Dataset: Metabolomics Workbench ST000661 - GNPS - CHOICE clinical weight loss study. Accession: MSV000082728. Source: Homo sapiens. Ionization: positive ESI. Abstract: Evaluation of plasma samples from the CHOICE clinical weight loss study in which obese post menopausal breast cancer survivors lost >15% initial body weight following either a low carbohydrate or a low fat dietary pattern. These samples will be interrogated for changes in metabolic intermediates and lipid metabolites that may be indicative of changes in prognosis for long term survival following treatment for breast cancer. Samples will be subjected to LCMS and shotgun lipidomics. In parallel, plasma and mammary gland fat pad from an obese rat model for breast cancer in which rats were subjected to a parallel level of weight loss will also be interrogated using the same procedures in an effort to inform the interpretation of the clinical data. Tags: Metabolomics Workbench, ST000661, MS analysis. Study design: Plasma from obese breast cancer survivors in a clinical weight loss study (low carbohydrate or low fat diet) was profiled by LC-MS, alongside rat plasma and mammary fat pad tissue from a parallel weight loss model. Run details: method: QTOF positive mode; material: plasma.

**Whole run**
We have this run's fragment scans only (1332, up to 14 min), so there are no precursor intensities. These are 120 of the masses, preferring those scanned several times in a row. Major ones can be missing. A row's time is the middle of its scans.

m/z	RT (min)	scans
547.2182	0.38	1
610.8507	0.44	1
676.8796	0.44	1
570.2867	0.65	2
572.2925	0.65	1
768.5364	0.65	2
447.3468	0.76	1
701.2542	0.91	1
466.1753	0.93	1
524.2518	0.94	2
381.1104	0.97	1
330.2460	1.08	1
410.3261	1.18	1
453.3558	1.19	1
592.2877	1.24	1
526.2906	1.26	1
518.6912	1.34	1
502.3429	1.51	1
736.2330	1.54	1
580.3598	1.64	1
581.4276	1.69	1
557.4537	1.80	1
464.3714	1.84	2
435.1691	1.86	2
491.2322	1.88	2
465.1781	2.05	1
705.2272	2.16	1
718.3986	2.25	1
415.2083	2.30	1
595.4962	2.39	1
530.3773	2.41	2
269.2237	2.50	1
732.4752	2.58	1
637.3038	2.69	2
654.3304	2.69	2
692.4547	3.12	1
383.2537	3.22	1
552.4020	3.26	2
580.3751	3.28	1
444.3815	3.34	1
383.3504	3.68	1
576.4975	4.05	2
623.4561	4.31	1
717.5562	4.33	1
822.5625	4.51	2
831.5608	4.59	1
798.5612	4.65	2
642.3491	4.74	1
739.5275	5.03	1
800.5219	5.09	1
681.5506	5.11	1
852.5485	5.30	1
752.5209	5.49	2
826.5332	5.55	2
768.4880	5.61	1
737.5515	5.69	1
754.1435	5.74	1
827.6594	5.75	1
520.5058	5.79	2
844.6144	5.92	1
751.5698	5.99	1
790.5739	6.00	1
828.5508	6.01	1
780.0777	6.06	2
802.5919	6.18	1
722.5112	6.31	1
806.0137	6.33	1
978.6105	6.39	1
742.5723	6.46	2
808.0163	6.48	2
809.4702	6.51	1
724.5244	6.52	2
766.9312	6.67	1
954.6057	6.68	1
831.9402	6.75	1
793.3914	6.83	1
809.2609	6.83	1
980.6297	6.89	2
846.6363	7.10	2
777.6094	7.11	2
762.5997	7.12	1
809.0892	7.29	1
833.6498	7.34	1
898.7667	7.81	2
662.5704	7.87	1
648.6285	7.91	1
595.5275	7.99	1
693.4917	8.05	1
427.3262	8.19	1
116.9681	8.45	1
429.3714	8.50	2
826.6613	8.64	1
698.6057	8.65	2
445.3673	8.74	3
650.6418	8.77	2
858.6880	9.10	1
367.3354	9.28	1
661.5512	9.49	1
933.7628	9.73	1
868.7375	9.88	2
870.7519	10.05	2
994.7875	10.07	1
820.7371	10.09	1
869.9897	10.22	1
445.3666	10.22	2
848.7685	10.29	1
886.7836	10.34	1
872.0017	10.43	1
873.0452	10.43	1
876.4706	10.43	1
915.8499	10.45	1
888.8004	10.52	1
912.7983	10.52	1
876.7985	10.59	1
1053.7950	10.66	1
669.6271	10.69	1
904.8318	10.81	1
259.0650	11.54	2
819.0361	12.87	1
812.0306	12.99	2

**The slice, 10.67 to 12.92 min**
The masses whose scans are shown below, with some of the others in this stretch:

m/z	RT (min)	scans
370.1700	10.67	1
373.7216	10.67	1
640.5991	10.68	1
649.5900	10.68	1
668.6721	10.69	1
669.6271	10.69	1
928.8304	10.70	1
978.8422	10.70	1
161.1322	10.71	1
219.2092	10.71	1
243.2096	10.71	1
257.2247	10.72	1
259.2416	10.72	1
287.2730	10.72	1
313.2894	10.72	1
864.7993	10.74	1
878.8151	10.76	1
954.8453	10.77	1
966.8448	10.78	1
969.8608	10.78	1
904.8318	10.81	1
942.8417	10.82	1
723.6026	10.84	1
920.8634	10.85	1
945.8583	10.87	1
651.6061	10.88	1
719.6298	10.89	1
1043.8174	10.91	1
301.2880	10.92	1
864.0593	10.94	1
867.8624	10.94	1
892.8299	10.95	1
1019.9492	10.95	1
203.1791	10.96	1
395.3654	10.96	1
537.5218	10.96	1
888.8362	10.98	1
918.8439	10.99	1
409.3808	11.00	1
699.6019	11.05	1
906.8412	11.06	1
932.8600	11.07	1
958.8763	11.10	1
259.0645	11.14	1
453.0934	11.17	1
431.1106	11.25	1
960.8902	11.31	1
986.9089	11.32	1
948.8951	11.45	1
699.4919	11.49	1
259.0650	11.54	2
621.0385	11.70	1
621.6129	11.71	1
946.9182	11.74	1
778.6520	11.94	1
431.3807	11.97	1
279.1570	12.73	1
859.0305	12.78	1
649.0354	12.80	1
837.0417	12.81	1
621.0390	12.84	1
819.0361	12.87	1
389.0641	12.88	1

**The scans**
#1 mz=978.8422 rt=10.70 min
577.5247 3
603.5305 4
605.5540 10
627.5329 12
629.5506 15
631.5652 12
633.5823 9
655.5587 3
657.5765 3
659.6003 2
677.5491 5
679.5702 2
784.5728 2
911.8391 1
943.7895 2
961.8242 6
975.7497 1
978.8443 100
Tentative composition C63H112NO6+. Estimated probability 0.86.

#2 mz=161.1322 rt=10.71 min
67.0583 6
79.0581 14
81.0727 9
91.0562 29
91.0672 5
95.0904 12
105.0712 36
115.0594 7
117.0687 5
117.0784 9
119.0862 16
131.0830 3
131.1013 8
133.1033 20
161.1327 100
Mass differences fit C3H6 to 119.0862, C4H8 to 105.0712. The ion is C12H17+. A better scan would help confirm this.

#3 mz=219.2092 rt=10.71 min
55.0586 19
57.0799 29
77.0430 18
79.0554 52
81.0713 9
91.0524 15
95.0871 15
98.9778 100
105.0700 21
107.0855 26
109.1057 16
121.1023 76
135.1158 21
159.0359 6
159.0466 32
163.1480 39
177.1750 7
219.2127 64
Mass differences fit C4H8 to 163.1480. Low-mass fragments fit 163.1480 C12H19+, 107.0855 C8H11+, 105.0700 C8H9+.

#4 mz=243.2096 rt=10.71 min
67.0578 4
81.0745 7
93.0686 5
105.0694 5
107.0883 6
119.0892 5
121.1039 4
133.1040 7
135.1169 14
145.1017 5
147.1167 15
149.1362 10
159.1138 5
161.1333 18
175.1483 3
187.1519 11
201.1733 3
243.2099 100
Mass differences fit C5H8 to 175.1483. Tentative composition C18H27+. A better scan would help confirm this.

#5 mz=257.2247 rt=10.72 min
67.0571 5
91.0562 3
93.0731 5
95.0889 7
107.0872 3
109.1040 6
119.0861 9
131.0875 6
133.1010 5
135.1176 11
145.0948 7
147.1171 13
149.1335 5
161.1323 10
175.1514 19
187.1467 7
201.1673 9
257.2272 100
The ion is C19H29+. A better scan would help confirm this.

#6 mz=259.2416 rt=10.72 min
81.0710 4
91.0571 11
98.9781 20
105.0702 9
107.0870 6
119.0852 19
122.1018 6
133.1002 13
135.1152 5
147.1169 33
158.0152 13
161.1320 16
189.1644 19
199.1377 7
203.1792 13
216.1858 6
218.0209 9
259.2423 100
Mass differences fit C4H8 to 203.1792. Tentative composition C19H31+. Estimated probability 0.69.
Candidates for C19H32O [M+H-H2O]+, with the chance of each: 0.07 CCCC=CCC=CCC=CC=CC(O)CCCCC (in silico); 0.03 CCCC=CCC=CC=CC(O)CC=CCCCCC (in silico); 0.90 other

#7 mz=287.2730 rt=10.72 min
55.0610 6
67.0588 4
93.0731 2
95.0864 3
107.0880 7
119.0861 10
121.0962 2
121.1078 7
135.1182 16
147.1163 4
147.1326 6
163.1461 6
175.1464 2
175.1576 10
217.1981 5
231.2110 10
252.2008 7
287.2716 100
Mass differences fit C4H8 to 231.2110. Low-mass fragments fit 147.1163 C11H15+, 119.0861 C9H11+, 95.0864 C7H11+.

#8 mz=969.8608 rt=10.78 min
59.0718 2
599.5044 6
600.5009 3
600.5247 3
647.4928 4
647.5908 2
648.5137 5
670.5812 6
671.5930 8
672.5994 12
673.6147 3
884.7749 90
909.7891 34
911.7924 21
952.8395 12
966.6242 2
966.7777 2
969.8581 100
Mass differences fit NH3 to 952.8395. Tentative composition C62H114NO6+. The selected precursor is its M+1 isotope peak. Estimated probability 0.82.

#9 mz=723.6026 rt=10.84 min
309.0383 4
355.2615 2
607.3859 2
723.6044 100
The ion is C49H80NaO2+. Another ion of the same compound would help confirm this.

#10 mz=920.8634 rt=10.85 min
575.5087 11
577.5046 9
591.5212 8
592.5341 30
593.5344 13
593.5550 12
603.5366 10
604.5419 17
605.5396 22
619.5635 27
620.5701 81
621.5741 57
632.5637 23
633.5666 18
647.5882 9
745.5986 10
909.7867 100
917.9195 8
The ion is C58H114NO6+.

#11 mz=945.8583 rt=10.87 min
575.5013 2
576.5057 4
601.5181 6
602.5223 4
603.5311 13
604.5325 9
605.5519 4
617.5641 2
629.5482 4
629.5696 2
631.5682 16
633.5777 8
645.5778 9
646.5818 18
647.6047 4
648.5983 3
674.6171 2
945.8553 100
Tentative composition C59H113N2O6+. Another ion of the same compound would help confirm this. Estimated probability 0.82.

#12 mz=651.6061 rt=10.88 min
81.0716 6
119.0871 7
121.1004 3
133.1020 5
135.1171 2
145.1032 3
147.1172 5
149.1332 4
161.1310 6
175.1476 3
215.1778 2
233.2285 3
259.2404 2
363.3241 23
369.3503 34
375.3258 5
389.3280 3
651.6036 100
Low-mass fragments fit 149.1332 C11H17+, 147.1172 C11H15+, 135.1171 C10H15+, 133.1020 C10H13+.

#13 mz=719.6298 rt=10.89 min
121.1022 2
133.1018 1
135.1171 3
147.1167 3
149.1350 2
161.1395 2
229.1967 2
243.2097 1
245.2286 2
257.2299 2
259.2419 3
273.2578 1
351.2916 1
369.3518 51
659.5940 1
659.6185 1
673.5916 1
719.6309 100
[M+H]+ of C49H82O3; a weak lead is CCCCCc1oc(CCCCCCCCCCC(=O)OC2CCC3(C)C(=CCC4C3CCC3(C)C(C(C)CCCC(C)C)CCC43)C2)c(C)c1C or something close to it. Estimated probability 0.51. Class: Steroids and steroid derivatives. A better scan would help confirm this.
Candidates for C49H82O3 [M+H]+, with the chance of each: 0.15 CCCCCc1oc(CCCCCCCCCCC(=O)OC2CCC3(C)C(=CCC4C3CCC3(C)C(C(C)CCCC(C)C)CCC43)C2)c(C)c1C; 0.11 CCCc1oc(CCCCCCCCCCCCC(=O)OC2CCC3(C)C(=CCC4C3CCC3(C)C(C(C)CCCC(C)C)CCC43)C2)c(C)c1C; 0.74 other

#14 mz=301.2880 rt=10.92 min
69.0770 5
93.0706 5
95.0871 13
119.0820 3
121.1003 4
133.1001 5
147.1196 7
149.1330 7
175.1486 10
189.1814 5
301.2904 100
Tentative composition C22H37+.

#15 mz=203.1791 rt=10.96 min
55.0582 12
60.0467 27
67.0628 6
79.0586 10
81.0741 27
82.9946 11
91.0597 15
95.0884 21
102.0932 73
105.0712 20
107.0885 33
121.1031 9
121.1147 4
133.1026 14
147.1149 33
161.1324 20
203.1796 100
Mass differences fit C3H6 to 161.1324. The ion is C15H23+. Much of the strong signal is not assigned to this ion.

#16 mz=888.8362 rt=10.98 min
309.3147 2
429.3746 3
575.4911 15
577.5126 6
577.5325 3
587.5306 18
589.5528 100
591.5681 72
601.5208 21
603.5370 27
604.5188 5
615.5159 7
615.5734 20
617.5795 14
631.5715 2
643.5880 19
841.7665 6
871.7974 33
The ion is C57H110NO5+. A better scan would help confirm this.

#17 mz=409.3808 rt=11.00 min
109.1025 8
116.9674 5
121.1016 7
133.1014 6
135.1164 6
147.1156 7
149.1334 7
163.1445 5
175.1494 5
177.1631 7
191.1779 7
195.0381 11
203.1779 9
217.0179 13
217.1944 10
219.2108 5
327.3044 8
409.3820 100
The ion is C30H49+. A better scan would help confirm this.

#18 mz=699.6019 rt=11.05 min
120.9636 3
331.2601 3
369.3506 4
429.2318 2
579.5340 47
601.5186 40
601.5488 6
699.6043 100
Reads as inorganic or metal-containing ion. Estimated probability 0.80.

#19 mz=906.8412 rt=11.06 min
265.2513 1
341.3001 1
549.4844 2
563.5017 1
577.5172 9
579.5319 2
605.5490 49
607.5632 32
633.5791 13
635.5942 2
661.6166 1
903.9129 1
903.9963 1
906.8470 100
Tentative composition C57H110NO6+.

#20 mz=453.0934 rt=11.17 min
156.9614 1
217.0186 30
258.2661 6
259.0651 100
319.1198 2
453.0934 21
Candidate ion formulas, none certain: C20H22O10P+, score 0.19.

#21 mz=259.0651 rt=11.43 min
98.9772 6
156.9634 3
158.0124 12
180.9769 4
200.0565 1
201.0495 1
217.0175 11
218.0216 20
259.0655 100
Probably not a sample metabolite as such: iron adduct ion, FeC13H17NO+. Estimated probability 0.67.

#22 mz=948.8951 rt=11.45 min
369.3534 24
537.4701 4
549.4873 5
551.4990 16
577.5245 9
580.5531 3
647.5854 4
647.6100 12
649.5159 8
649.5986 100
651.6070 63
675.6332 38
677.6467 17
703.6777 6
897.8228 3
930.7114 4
The ion is C60H118NO6+. Estimated probability 0.93. Class: Glycerolipids. A better scan would help confirm this.

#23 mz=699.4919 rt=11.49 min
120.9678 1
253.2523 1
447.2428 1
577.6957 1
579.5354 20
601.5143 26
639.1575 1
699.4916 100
The ion is C37H73NaO8P+. A better scan would help confirm this.

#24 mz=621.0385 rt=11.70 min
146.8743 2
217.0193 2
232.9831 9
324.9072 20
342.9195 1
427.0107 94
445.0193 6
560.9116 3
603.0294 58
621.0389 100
Best formula C17H20BrF3N6O11 as [M+H]+; not identified further.

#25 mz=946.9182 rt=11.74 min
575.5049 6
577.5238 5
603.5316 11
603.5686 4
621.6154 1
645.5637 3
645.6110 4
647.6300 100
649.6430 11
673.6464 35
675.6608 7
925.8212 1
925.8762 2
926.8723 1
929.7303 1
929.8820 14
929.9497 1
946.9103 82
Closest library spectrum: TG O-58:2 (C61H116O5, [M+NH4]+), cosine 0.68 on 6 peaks; too weak to name it.

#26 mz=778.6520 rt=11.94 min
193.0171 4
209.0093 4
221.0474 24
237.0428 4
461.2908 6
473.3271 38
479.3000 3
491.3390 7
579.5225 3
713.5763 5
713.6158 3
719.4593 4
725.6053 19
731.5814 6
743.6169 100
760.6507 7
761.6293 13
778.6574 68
Mass differences fit NH3 to 761.6293, H2O + NH3 to 743.6169.

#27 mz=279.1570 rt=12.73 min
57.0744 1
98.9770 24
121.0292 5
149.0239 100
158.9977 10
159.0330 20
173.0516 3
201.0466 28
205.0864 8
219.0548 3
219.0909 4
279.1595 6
Probably not a sample metabolite as such: calcium adduct ion, CaC10H27N2O4+. Estimated probability 0.73.

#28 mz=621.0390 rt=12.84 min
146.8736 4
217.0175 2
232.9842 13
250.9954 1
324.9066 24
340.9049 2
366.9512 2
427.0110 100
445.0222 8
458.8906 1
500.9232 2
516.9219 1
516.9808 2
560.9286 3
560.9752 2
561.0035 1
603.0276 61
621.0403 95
No annotation.

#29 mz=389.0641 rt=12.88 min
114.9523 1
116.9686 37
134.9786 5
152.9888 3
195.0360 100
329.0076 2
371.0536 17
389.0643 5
Possibly a dimer of the ion at 195.0360. Mass differences fit H2O to 371.0536.

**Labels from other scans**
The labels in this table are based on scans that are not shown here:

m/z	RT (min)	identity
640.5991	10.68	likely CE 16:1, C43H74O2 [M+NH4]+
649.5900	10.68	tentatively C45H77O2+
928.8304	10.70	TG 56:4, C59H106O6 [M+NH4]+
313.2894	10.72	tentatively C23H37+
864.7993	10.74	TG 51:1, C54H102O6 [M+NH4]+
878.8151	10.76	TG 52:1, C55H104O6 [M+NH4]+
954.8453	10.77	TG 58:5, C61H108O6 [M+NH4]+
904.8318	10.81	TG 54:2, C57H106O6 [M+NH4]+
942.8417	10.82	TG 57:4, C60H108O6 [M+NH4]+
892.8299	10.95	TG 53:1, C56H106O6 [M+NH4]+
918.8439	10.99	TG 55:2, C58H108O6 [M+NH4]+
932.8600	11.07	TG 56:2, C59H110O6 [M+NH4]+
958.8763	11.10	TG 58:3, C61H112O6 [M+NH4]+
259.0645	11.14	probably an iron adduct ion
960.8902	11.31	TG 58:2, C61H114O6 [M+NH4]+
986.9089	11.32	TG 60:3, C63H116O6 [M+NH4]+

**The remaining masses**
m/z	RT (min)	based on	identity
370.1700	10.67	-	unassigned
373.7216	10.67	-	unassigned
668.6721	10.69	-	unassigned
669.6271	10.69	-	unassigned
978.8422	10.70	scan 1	tentatively C63H112NO6+
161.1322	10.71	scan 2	probably C12H17+
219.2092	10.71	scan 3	unassigned
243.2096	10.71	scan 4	tentatively C18H27+
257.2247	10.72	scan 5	probably C19H29+
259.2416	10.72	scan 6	tentatively C19H31+
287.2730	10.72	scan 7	unassigned
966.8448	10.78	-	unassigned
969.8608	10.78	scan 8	perhaps an isotope peak of C62H114NO6+
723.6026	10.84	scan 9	probably C49H80NaO2+
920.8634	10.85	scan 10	probably C58H114NO6+
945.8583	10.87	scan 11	tentatively C59H113N2O6+
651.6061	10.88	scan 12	unassigned
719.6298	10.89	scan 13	tentatively CCCCCc1oc(CCCCCCCCCCC(=O)OC2CCC3(C)C(=CCC4C3CCC3(C)C(C(C)CCCC(C)C)CCC43)C2)c(C)c1C or an isomer, C49H82O3 [M+H]+
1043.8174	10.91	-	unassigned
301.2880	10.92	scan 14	tentatively C22H37+
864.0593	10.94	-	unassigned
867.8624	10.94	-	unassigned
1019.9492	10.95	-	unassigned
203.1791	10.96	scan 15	probably C15H23+ (the spectrum may be mixed)
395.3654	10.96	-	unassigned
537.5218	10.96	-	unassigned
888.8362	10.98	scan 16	probably C57H110NO5+
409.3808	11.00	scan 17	probably C30H49+
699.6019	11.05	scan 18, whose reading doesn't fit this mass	unassigned
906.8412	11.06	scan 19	perhaps an isotope peak of C57H110NO6+
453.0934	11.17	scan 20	unassigned
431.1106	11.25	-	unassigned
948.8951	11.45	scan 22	probably C60H118NO6+
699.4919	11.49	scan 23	probably C37H73NaO8P+
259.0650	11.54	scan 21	probably an iron adduct ion
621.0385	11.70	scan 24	probably C17H20BrF3N6O11 [M+H]+
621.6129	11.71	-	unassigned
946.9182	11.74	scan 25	unassigned
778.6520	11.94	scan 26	unassigned
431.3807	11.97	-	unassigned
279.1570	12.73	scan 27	probably a calcium adduct ion
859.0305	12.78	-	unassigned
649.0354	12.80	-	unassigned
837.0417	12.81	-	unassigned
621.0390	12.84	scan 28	unassigned
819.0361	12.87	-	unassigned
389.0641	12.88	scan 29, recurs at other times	unassigned (perhaps background, or a peak's tail)